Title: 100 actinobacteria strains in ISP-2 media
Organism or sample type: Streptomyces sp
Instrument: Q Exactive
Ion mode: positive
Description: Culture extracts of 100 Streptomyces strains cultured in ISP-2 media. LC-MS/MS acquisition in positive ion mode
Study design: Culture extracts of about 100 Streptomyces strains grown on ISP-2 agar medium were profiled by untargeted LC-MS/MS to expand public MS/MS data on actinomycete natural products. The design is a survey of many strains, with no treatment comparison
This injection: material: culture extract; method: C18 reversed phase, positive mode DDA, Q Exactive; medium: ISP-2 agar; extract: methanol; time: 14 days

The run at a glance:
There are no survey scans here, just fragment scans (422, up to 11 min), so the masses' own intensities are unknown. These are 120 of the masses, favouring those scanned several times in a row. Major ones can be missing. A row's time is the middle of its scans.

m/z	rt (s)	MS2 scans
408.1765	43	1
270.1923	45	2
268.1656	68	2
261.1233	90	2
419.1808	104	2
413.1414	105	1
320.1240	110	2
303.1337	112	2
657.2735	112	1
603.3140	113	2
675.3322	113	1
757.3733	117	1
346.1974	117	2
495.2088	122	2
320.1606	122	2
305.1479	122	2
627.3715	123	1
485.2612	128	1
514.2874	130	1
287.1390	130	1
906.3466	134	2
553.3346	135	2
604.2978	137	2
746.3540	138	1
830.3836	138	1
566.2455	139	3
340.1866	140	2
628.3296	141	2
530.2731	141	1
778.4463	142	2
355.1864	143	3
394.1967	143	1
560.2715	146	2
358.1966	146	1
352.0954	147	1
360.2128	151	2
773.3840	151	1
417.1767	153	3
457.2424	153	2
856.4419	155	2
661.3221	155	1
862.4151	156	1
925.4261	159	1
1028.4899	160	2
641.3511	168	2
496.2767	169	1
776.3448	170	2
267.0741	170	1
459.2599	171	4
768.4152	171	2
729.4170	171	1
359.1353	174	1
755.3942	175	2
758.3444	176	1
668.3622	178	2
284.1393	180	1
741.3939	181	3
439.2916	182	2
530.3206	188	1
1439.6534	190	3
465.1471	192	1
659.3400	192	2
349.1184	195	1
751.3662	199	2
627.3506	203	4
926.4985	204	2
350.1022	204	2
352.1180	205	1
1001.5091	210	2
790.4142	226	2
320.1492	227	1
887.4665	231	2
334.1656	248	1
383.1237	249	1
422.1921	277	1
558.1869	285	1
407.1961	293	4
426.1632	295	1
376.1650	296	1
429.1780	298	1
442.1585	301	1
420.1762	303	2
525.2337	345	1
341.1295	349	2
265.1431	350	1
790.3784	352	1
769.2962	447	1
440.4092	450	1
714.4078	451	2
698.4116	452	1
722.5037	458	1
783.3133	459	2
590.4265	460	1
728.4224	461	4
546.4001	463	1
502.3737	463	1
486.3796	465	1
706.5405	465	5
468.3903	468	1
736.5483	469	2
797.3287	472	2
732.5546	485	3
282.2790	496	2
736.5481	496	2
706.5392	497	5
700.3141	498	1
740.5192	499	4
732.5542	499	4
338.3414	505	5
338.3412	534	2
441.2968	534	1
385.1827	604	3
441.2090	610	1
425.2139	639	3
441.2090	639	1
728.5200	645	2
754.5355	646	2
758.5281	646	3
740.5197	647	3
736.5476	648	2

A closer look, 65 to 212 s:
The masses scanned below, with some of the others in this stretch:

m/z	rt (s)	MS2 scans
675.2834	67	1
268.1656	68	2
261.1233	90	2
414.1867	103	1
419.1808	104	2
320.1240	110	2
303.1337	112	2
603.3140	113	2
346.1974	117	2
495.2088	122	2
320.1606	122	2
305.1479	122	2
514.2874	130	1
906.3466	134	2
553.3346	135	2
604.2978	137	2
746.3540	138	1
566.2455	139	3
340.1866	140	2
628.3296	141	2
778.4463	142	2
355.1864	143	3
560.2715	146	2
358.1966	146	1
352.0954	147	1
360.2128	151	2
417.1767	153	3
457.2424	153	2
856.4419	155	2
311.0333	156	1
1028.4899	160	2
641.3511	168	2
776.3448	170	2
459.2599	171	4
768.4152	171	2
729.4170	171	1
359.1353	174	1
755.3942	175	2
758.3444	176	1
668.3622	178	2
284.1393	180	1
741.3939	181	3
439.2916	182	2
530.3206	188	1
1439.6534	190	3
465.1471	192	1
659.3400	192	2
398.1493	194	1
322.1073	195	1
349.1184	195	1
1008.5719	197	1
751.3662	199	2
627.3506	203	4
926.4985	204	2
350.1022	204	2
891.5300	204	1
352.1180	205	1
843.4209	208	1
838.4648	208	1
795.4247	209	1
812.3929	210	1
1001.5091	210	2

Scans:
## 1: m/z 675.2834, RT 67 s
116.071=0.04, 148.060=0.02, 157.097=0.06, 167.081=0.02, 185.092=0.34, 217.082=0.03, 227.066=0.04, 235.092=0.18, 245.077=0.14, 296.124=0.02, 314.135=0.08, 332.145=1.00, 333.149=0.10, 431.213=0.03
The ion is C27H43N6O14+. Estimated probability 0.99. Class: Polypeptides.
Peak assignments: 314.135 C13H20N3O6+ | 235.092 C8H15N2O6+ | 185.092 C8H13N2O3+ | 157.097 C7H13N2O2+ | 116.071 C5H10NO2+

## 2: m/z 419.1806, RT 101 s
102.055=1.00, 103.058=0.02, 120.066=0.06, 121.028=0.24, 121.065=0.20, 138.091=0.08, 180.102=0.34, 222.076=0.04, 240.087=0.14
Candidate ion formulas, none certain: C21H27N2O7+ 0.62. Top candidate: [M+H]+ of C21H26N2O7. If C21H27N2O7+: assigned product ions: 240.087 C11H14NO5+, 222.076 C11H12NO4+, 180.102 C10H14NO2+, 138.091 C8H12NO+, 121.065 C8H9O+, 121.028 C7H5O2+, 120.066 C4H10NO3+, 102.055 C4H8NO2+.

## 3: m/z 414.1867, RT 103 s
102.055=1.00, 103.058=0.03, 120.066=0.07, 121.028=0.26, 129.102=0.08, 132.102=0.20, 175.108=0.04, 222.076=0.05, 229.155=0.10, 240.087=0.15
Candidate ion formulas, none certain: C18H28N3O8+ 0.53. Top candidate: [M+H]+ of C18H27N3O8. If C18H28N3O8+: fragment formulas: 240.087 C11H14NO5+, 229.155 C11H21N2O3+, 222.076 C11H12NO4+, 175.108 C7H15N2O3+, 132.102 C6H14NO2+, 129.102 C6H13N2O+, 121.028 C7H5O2+, 120.066 C4H10NO3+, 102.055 C4H8NO2+.

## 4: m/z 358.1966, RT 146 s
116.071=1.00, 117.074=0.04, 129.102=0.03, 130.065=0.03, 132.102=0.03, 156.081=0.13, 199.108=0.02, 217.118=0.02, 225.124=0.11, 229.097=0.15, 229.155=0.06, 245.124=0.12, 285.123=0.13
Likely formula C16H27N3O6 ([M+H]+, ion C16H28N3O6+). Estimated probability 0.97. Class: Carboxylic acids and derivatives.
Peak assignments: 229.155 C11H21N2O3+ | 229.097 C13H13N2O2+ | 225.124 C11H17N2O3+ | 156.081 C11H10N+ | 116.071 C5H10NO2+
Possible structures for C16H27N3O6 [M+H]+ (probability): Glu-Ile-Pro, CCC(C)C(NC(=O)C(N)CCC(=O)O)C(=O)N1CCCC1C(=O)O 5% | Glu-Leu-Pro, CC(C)CC(NC(=O)C(N)CCC(=O)O)C(=O)N1CCCC1C(=O)O 5% | something else 90%

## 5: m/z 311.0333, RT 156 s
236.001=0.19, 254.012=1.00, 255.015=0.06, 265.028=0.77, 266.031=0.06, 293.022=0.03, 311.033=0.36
Likely formula C12H10N2O6S ([M+H]+, ion C12H11N2O6S+). Estimated probability 0.73. Class: Carboxylic acids and derivatives.
Peak assignments: 311.033 C12H11N2O6S+ precursor | 265.028 C11H9N2O4S+ | 254.012 C10H8NO5S+ | 236.001 C10H6NO4S+

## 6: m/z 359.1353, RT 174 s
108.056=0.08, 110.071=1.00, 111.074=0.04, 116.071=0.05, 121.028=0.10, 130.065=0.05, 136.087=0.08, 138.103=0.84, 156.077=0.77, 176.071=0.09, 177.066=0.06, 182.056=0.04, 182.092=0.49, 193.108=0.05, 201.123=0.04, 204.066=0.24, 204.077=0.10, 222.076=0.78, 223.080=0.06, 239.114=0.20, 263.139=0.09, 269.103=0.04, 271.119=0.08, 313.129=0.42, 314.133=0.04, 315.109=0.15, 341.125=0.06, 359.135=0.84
Likely formula C17H18N4O5 ([M+H]+, ion C17H19N4O5+). Estimated probability 0.85. Class: Carboxylic acids and derivatives.
Peak assignments: 359.135 C17H19N4O5+ precursor | 341.125 C17H17N4O4+ | 315.109 C15H15N4O4+ | 313.129 C16H17N4O3+ | 271.119 C14H15N4O2+ | 263.139 C14H19N2O3+ | 239.114 C10H15N4O3+ | 222.076 C11H12NO4+ | 204.077 C10H10N3O2+ | 204.066 C11H10NO3+ | 193.108 C9H13N4O+ | 182.092 C8H12N3O2+ | 182.056 C7H8N3O3+ | 177.066 C9H9N2O2+ | 176.071 C10H10NO2+ | 156.077 C6H10N3O2+ | 138.103 C7H12N3+ | 136.087 C7H10N3+ | 130.065 C9H8N+ | 121.028 C7H5O2+ | 116.071 C5H10NO2+ | 110.071 C5H8N3+ | 108.056 C5H6N3+
Possible structures for C17H18N4O5 [M+H]+ (probability): CC1OC(c2ccccc2O)=NC1C(=O)NC(Cc1cnc[nH]1)C(=O)O (in silico) 22% | something else 78%

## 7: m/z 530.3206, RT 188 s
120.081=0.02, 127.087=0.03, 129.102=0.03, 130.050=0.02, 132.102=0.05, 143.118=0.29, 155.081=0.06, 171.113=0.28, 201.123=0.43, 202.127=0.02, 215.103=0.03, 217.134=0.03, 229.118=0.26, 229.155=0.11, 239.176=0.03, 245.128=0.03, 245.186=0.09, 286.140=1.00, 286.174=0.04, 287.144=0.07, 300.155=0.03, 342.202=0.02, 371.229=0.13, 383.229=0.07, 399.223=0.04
Likely formula C24H43N5O8 ([M+H]+, ion C24H44N5O8+). A better scan would help confirm this. Estimated probability 0.88.
Peak assignments: 399.223 C18H31N4O6+ | 383.229 C18H31N4O5+ | 371.229 C17H31N4O5+ | 286.140 C12H20N3O5+ | 245.186 C12H25N2O3+ | 229.155 C11H21N2O3+ | 229.118 C10H17N2O4+ | 201.123 C9H17N2O3+ | 171.113 C8H15N2O2+ | 155.081 C7H11N2O2+ | 143.118 C7H15N2O+ | 132.102 C6H14NO2+

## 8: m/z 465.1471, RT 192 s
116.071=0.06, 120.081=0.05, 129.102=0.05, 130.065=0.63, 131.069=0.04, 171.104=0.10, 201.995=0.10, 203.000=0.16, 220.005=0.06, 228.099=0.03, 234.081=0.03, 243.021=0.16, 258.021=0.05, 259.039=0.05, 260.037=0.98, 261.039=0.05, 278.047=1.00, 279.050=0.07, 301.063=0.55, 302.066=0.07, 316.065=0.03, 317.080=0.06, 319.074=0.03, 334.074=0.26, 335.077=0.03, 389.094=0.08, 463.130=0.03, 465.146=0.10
Fragments with one fitting formula: 130.065 C9H8N+, 120.081 C8H10N+, 116.071 C5H10NO2+.

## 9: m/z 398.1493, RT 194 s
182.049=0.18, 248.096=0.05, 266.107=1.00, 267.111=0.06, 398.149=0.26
Likely 2-Methylthioribosyl-trans-zeatin, CSc1nc(NCC=C(C)CO)c2ncn(C3OC(CO)C(O)C3O)c2n1 (C16H23N5O5S, [M+H]+). Estimated probability 0.71.
Peak assignments: 398.149 C16H24N5O5S+ precursor | 266.107 C11H16N5OS+ (piece *n1cnc2c(NCC=C(C)CO)nc(SC)nc21) | 182.049 C6H8N5S+
Possible structures for C16H23N5O5S [M+H]+ (probability): 2-Methylthioribosyl-trans-zeatin, CSc1nc(NCC=C(C)CO)c2ncn(C3OC(CO)C(O)C3O)c2n1 71% | something else 29%

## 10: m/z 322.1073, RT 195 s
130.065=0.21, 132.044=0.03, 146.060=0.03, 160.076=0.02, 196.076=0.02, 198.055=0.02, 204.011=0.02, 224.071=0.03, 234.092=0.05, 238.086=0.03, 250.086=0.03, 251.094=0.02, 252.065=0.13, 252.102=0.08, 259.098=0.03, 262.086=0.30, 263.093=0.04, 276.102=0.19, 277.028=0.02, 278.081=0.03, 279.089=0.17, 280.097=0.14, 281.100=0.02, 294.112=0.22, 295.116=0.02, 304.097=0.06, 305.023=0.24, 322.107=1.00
The ion is C19H16NO4+. Estimated probability 0.98.
Peak assignments: 322.107 C19H16NO4+ precursor | 304.097 C19H14NO3+ | 294.112 C18H16NO3+ | 280.097 C17H14NO3+ | 279.089 C17H13NO3+• | 278.081 C17H12NO3+ | 276.102 C18H14NO2+ | 263.093 C17H13NO2+• | 262.086 C17H12NO2+ | 252.102 C16H14NO2+ | 252.065 C15H10NO3+ | 250.086 C16H12NO2+ | 238.086 C15H12NO2+ | 234.092 C16H12NO+ | 224.071 C14H10NO2+ | 198.055 C12H8NO2+ | 196.076 C13H10NO+ | 160.076 C10H10NO+ | 146.060 C9H8NO+ | 132.044 C8H6NO+ | 130.065 C9H8N+

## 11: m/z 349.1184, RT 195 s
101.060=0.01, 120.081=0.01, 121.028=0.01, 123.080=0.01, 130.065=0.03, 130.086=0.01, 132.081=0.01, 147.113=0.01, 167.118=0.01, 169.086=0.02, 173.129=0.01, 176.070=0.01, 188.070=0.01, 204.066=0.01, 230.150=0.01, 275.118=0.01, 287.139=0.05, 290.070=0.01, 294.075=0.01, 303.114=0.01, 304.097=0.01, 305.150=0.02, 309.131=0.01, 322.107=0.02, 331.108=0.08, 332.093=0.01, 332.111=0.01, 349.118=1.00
Likely formula C20H16N2O4 ([M+H]+, ion C20H17N2O4+). Estimated probability 0.82.
Peak assignments: 349.118 C20H17N2O4+ precursor | 332.093 C20H14NO4+ | 331.108 C20H15N2O3+ | 322.107 C19H16NO4+ | 304.097 C19H14NO3+ | 303.114 C19H15N2O2+ | 294.075 C17H12NO4+ | 275.118 C18H15N2O+ | 204.066 C11H10NO3+ | 188.070 C11H10NO2+ | 176.070 C10H10NO2+ | 132.081 C9H10N+ | 130.065 C9H8N+ | 123.080 C8H11O+ | 121.028 C7H5O2+ | 120.081 C8H10N+ | 101.060 C5H9O2+

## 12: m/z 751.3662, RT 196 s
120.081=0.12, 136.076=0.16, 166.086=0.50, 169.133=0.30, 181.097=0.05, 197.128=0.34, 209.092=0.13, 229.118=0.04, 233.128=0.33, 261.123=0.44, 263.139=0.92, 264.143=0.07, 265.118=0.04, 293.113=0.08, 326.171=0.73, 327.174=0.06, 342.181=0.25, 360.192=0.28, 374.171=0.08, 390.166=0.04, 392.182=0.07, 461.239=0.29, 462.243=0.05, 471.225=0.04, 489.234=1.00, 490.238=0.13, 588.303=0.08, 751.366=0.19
[M+H]+ of C38H50N6O10; probably CC(C)C(NC(=O)C1CCCN1C(=O)C(N)Cc1ccc(O)cc1)C(=O)NC(CCC(=O)O)C(=O)N1CCCC1C(=O)NC(Cc1ccccc1)C(=O)O or a near isomer. Estimated probability 0.79. Class: Carboxylic acids and derivatives.
Peak assignments: 751.366 C38H51N6O10+ precursor | 588.303 C29H42N5O8+ | 489.234 C24H33N4O7+ | 392.182 C19H26N3O6+ | 390.166 C19H24N3O6+ | 374.171 C19H24N3O5+ | 360.192 C19H26N3O4+ | 342.181 C19H24N3O3+ | 326.171 C15H24N3O5+ | 263.139 C14H19N2O3+ | 261.123 C14H17N2O3+ | 233.128 C13H17N2O2+ | 229.118 C10H17N2O4+ | 209.092 C10H13N2O3+ | 197.128 C10H17N2O2+ | 181.097 C9H13N2O2+ | 169.133 C9H17N2O+ | 166.086 C9H12NO2+ | 136.076 C8H10NO+ | 120.081 C8H10N+

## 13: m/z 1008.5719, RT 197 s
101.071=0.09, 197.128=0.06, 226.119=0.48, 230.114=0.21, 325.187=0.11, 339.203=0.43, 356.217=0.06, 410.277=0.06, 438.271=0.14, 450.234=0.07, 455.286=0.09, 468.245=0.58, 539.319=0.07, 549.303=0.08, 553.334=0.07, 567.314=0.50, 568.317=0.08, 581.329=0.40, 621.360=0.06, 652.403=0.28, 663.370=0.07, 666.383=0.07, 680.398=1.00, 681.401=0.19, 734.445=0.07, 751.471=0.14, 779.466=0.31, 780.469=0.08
Tentatively CCC(C)C(NC(=O)C(CCC(=O)O)NC(=O)C(CC(C)C)NC(=O)C(CCC(N)=O)NC(=O)C1CCCN1C(=O)C(N)C(C)C)C(=O)NC(C(=O)N1CCCC1C(=O)NC(CC(N)=O)C(=O)O)C(C)C or a related isomer (C46H77N11O14, [M+H]+). Estimated probability 0.51.
Peak assignments: 230.114 C9H16N3O4+ | 226.119 C10H16N3O3+ | 197.128 C10H17N2O2+ | 101.071 C4H9N2O+
Possible structures for C46H77N11O14 [M+H]+ (probability): CCC(C)C(NC(=O)C(CCC(=O)O)NC(=O)C(CC(C)C)NC(=O)C(CCC(N)=O)NC(=O)C1CCCN1C(=O)C(N)C(C)C)C(=O)NC(C(=O)N1CCCC1C(=O)NC(CC(N)=O)C(=O)O)C(C)C 26% | something else 74%

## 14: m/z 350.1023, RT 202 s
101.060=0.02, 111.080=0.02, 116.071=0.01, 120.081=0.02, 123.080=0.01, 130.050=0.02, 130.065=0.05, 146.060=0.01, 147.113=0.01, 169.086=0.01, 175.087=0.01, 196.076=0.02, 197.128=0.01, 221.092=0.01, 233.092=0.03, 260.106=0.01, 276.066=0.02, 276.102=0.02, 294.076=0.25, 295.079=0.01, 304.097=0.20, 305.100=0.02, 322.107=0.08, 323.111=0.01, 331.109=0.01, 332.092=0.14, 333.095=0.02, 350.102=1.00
Likely formula C20H15NO5 ([M+H]+, ion C20H16NO5+). Estimated probability 0.83.
Peak assignments: 350.102 C20H16NO5+ precursor | 332.092 C20H14NO4+ | 322.107 C19H16NO4+ | 304.097 C19H14NO3+ | 294.076 C17H12NO4+ | 276.102 C18H14NO2+ | 276.066 C17H10NO3+ | 260.106 C18H14NO+ | 196.076 C13H10NO+ | 130.065 C9H8N+ | 130.050 C5H8NO3+ | 120.081 C8H10N+

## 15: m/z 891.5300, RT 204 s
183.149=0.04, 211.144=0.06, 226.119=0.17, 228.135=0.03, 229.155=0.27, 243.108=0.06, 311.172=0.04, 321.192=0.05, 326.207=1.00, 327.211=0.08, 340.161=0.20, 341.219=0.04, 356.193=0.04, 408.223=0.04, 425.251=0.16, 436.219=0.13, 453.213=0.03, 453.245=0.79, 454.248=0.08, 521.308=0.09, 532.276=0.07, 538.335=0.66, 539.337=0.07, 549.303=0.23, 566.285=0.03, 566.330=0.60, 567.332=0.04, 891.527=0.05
Tentatively CCC(C)C(NC(=O)C(CC(N)=O)NC(=O)C(CCC(N)=O)NC(=O)C1CCCN1C(=O)C(N)CC(C)C)C(=O)N1CCCC1C(=O)N1CCCC1C(=O)NC(CC(C)C)C(=O)O or a related isomer (C42H70N10O11, [M+H]+). Estimated probability 0.51.
Peak assignments: 891.527 C42H71N10O11+ precursor | 229.155 C11H21N2O3+ | 226.119 C10H16N3O3+ | 211.144 C11H19N2O2+ | 183.149 C10H19N2O+
Possible structures for C42H70N10O11 [M+H]+ (probability): CCC(C)C(NC(=O)C(CC(N)=O)NC(=O)C(CCC(N)=O)NC(=O)C1CCCN1C(=O)C(N)CC(C)C)C(=O)N1CCCC1C(=O)N1CCCC1C(=O)NC(CC(C)C)C(=O)O 13% | something else 87%

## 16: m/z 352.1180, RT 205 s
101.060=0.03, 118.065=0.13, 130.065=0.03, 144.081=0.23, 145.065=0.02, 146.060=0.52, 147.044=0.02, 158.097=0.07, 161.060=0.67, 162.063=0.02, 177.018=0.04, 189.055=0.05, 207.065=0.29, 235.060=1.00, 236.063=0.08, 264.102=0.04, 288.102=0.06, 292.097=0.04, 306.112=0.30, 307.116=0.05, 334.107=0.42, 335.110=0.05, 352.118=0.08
Likely formula C20H17NO5 ([M+H]+, ion C20H18NO5+). Estimated probability 0.98.
Peak assignments: 352.118 C20H18NO5+ precursor | 334.107 C20H16NO4+ | 306.112 C19H16NO3+ | 292.097 C18H14NO3+ | 288.102 C19H14NO2+ | 235.060 C12H11O5+ | 207.065 C11H11O4+ | 189.055 C11H9O3+ | 177.018 C9H5O4+ | 161.060 C10H9O2+ | 158.097 C11H12N+ | 146.060 C9H8NO+ | 144.081 C10H10N+ | 118.065 C8H8N+

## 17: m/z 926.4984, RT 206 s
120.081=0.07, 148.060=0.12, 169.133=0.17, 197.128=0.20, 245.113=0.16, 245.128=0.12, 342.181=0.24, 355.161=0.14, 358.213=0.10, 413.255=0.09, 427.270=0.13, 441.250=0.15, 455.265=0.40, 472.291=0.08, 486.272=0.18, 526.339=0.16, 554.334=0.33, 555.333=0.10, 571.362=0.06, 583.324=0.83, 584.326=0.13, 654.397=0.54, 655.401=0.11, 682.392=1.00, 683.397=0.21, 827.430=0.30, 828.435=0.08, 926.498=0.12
Tentatively CCC(C)C(NC(=O)C(Cc1ccccc1)NC(=O)C1CCCN1C(=O)C1CCCN1C(=O)C(N)C(C)C)C(=O)NC(CCC(N)=O)C(=O)N1CCCC1C(=O)NC(CCC(=O)O)C(=O)O or a related isomer (C45H67N9O12, [M+H]+). Estimated probability 0.51.
Peak assignments: 926.498 C45H68N9O12+ precursor | 827.430 C40H59N8O11+ | 358.213 C20H28N3O3+ | 342.181 C19H24N3O3+ | 245.128 C14H17N2O2+ | 245.113 C10H17N2O5+ | 197.128 C10H17N2O2+ | 169.133 C9H17N2O+ | 148.060 C5H10NO4+ | 120.081 C8H10N+

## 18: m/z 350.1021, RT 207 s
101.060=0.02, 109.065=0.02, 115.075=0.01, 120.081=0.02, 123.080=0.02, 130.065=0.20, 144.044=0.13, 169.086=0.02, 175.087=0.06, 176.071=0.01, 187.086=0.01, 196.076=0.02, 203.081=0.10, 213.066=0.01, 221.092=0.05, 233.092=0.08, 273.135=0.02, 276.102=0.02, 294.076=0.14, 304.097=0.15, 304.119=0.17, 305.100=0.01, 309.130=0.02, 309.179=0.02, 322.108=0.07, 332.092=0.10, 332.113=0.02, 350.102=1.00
Tentative composition C20H16NO5+. Estimated probability 0.85.
Peak assignments: 350.102 C20H16NO5+ precursor | 332.092 C20H14NO4+ | 322.108 C19H16NO4+ | 304.097 C19H14NO3+ | 294.076 C17H12NO4+ | 276.102 C18H14NO2+ | 196.076 C13H10NO+ | 176.071 C10H10NO2+ | 144.044 C9H6NO+ | 130.065 C9H8N+ | 120.081 C8H10N+ | 109.065 C7H9O+

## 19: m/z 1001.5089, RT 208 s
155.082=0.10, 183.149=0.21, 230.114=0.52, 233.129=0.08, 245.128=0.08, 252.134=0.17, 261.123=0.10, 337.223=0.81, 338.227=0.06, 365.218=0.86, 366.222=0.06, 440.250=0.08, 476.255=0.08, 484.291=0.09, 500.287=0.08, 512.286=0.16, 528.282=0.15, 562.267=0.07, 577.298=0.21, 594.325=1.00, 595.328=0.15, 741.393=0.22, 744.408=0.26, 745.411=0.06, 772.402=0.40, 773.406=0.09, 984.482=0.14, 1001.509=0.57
Tentatively CCC(C)C(NC(=O)C1CCCN1C(=O)CNC(=O)C1CCCN1C(=O)C(Cc1ccccc1)NC(=O)C1CCCN1C(=O)C(N)Cc1ccc(O)cc1)C(=O)N1CCCC1C(=O)NC(CC(N)=O)C(=O)O or a related isomer (C50H68N10O12, [M+H]+). Estimated probability 0.51. Class: Carboxylic acids and derivatives.
Peak assignments: 1001.509 C50H69N10O12+ precursor | 984.482 C50H66N9O12+ | 261.123 C14H17N2O3+ | 252.134 C12H18N3O3+ | 245.128 C14H17N2O2+ | 233.129 C13H17N2O2+ | 230.114 C9H16N3O4+ | 183.149 C10H19N2O+ | 155.082 C7H11N2O2+
Possible structures for C50H68N10O12 [M+H]+ (probability): CCC(C)C(NC(=O)C1CCCN1C(=O)CNC(=O)C1CCCN1C(=O)C(Cc1ccccc1)NC(=O)C1CCCN1C(=O)C(N)Cc1ccc(O)cc1)C(=O)N1CCCC1C(=O)NC(CC(N)=O)C(=O)O 38% | something else 62%

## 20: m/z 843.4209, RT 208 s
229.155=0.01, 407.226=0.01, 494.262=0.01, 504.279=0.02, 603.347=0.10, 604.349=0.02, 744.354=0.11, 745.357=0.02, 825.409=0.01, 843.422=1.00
Likely formula C38H60N8O12 ([M+Na]+, ion C38H60N8NaO12+). Another ion of the same compound would help confirm this. Estimated probability 0.87.
Peak assignments: 843.422 C38H60N8NaO12+ precursor | 825.409 C38H58N8NaO11+ | 229.155 C11H21N2O3+

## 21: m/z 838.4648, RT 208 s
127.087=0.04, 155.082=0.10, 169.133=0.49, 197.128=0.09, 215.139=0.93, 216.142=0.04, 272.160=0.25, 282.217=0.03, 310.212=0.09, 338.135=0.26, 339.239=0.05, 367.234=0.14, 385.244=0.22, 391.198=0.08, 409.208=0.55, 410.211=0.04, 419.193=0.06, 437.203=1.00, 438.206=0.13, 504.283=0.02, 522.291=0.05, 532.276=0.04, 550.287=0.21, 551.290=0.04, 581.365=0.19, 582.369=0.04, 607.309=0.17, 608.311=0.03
Comes out with scan 20, and together they fit one molecule, C38H60N8O12, as [M+Na]+ there and [M+NH4]+ here. So this ion is probably C38H64N9O12+.
Peak assignments: 310.212 C16H28N3O3+ | 272.160 C12H22N3O4+ | 215.139 C10H19N2O3+ | 197.128 C10H17N2O2+ | 169.133 C9H17N2O+ | 155.082 C7H11N2O2+

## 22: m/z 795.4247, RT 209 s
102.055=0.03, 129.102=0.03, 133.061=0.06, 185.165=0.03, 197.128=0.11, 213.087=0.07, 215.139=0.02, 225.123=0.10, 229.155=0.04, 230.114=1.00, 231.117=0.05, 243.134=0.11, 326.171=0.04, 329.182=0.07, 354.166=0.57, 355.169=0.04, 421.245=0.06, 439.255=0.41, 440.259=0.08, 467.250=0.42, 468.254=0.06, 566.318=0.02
Likely formula C36H58N8O12 ([M+H]+, ion C36H59N8O12+). Estimated probability 0.78.
Peak assignments: 243.134 C11H19N2O4+ | 230.114 C9H16N3O4+ | 225.123 C11H17N2O3+ | 213.087 C9H13N2O4+ | 197.128 C10H17N2O2+ | 133.061 C4H9N2O3+
Possible structures for C36H58N8O12 [M+H]+ (probability): CCC(C)C(NC(=O)C(CCC(=O)O)NC(=O)C(CC(C)C)NC(=O)C1CCC(=O)N1)C(=O)NC(C(=O)N1CCCC1C(=O)NC(CC(N)=O)C(=O)O)C(C)C (in silico) 8% | CCC(C)C(NC(=O)C1CCC(=O)N1)C(=O)NC(CCC(=O)O)C(=O)NC(C(=O)NC(C(=O)N1CCCC1C(=O)NC(CC(N)=O)C(=O)O)C(C)C)C(C)CC (in silico) 3% | something else 89%

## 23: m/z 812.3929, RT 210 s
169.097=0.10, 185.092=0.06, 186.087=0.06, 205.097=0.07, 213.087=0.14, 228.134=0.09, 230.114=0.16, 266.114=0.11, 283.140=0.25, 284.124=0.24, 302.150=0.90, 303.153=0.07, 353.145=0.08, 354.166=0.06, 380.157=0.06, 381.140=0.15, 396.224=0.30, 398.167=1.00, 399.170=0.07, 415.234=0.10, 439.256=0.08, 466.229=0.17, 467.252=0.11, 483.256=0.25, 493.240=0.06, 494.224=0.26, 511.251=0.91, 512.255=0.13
Likely formula C38H53N9O11 ([M+H]+, ion C38H54N9O11+). Estimated probability 0.78.
Peak assignments: 302.150 C16H20N3O3+ | 230.114 C9H16N3O4+ | 228.134 C10H18N3O3+ | 213.087 C9H13N2O4+ | 205.097 C11H13N2O2+ | 186.087 C7H12N3O3+ | 185.092 C8H13N2O3+ | 169.097 C8H13N2O2+

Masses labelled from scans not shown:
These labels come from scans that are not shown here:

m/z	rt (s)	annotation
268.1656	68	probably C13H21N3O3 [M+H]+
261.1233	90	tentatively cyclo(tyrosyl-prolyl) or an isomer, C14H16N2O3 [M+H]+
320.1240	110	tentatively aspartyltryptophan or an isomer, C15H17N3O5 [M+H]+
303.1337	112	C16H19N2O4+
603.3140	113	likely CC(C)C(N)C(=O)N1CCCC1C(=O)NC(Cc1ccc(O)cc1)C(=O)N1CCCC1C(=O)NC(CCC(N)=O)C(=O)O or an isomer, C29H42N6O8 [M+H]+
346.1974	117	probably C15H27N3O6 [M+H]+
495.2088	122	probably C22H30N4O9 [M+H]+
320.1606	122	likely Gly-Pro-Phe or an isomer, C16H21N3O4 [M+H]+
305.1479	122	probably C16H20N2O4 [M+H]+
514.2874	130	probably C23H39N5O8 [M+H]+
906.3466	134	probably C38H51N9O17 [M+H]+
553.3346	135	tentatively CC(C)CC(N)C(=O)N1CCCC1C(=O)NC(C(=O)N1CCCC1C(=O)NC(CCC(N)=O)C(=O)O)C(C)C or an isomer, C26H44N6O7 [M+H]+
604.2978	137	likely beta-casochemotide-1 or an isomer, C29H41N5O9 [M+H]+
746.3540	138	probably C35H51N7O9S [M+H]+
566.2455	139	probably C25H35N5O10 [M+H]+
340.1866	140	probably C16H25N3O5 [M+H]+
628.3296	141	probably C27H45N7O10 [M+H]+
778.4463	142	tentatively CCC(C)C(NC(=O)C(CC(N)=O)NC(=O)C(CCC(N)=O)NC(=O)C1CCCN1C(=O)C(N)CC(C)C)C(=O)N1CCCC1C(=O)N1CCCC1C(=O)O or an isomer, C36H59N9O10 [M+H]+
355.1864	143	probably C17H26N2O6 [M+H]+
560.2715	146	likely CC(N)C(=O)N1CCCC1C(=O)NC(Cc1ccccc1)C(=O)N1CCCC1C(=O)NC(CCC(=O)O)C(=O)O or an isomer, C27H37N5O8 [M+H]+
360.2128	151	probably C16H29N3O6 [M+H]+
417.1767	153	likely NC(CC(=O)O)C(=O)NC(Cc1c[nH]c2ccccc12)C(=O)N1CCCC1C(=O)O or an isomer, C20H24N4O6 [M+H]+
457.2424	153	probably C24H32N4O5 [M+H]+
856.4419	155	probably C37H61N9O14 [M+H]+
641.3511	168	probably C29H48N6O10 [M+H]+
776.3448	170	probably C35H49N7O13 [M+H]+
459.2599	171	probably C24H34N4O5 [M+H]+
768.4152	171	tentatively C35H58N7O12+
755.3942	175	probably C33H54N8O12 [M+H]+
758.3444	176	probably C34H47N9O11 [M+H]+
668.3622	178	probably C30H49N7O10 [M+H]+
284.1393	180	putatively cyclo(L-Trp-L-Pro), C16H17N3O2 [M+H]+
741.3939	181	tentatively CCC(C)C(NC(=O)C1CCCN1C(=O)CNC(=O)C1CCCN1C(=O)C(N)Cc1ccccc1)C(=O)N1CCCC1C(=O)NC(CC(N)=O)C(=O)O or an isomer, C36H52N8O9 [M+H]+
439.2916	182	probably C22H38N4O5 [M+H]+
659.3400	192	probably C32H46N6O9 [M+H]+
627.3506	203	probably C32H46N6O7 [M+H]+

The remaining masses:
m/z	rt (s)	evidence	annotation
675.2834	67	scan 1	C27H43N6O14+
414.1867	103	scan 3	not assigned
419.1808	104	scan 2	not assigned
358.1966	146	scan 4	probably C16H27N3O6 [M+H]+
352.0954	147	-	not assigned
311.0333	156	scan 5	probably C12H10N2O6S [M+H]+
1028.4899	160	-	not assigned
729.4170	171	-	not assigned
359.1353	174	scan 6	probably C17H18N4O5 [M+H]+
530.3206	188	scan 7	probably C24H43N5O8 [M+H]+
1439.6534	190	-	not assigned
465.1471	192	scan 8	not assigned
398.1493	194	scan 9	likely 2-Methylthioribosyl-trans-zeatin, C16H23N5O5S [M+H]+
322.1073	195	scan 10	C19H16NO4+
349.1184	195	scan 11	probably C20H16N2O4 [M+H]+
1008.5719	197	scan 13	tentatively CCC(C)C(NC(=O)C(CCC(=O)O)NC(=O)C(CC(C)C)NC(=O)C(CCC(N)=O)NC(=O)C1CCCN1C(=O)C(N)C(C)C)C(=O)NC(C(=O)N1CCCC1C(=O)NC(CC(N)=O)C(=O)O)C(C)C or an isomer, C46H77N11O14 [M+H]+
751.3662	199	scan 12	likely CC(C)C(NC(=O)C1CCCN1C(=O)C(N)Cc1ccc(O)cc1)C(=O)NC(CCC(=O)O)C(=O)N1CCCC1C(=O)NC(Cc1ccccc1)C(=O)O or an isomer, C38H50N6O10 [M+H]+
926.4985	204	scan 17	tentatively CCC(C)C(NC(=O)C(Cc1ccccc1)NC(=O)C1CCCN1C(=O)C1CCCN1C(=O)C(N)C(C)C)C(=O)NC(CCC(N)=O)C(=O)N1CCCC1C(=O)NC(CCC(=O)O)C(=O)O or an isomer, C45H67N9O12 [M+H]+
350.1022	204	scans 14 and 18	probably C20H15NO5 [M+H]+
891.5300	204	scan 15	tentatively CCC(C)C(NC(=O)C(CC(N)=O)NC(=O)C(CCC(N)=O)NC(=O)C1CCCN1C(=O)C(N)CC(C)C)C(=O)N1CCCC1C(=O)N1CCCC1C(=O)NC(CC(C)C)C(=O)O or an isomer, C42H70N10O11 [M+H]+
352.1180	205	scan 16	probably C20H17NO5 [M+H]+
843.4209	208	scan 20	probably C38H60N8O12 [M+Na]+
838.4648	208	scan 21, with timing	probably [M+NH4]+ of the molecule that gives 843.4209 (C38H60N8O12)
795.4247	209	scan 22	probably C36H58N8O12 [M+H]+
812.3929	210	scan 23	probably C38H53N9O11 [M+H]+
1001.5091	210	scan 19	tentatively CCC(C)C(NC(=O)C1CCCN1C(=O)CNC(=O)C1CCCN1C(=O)C(Cc1ccccc1)NC(=O)C1CCCN1C(=O)C(N)Cc1ccc(O)cc1)C(=O)N1CCCC1C(=O)NC(CC(N)=O)C(=O)O or an isomer, C50H68N10O12 [M+H]+

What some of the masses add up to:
- At 208 s, 2 masses probably come from one molecule, C38H60N8O12: 843.4209 [M+Na]+ and 838.4648 [M+NH4]+.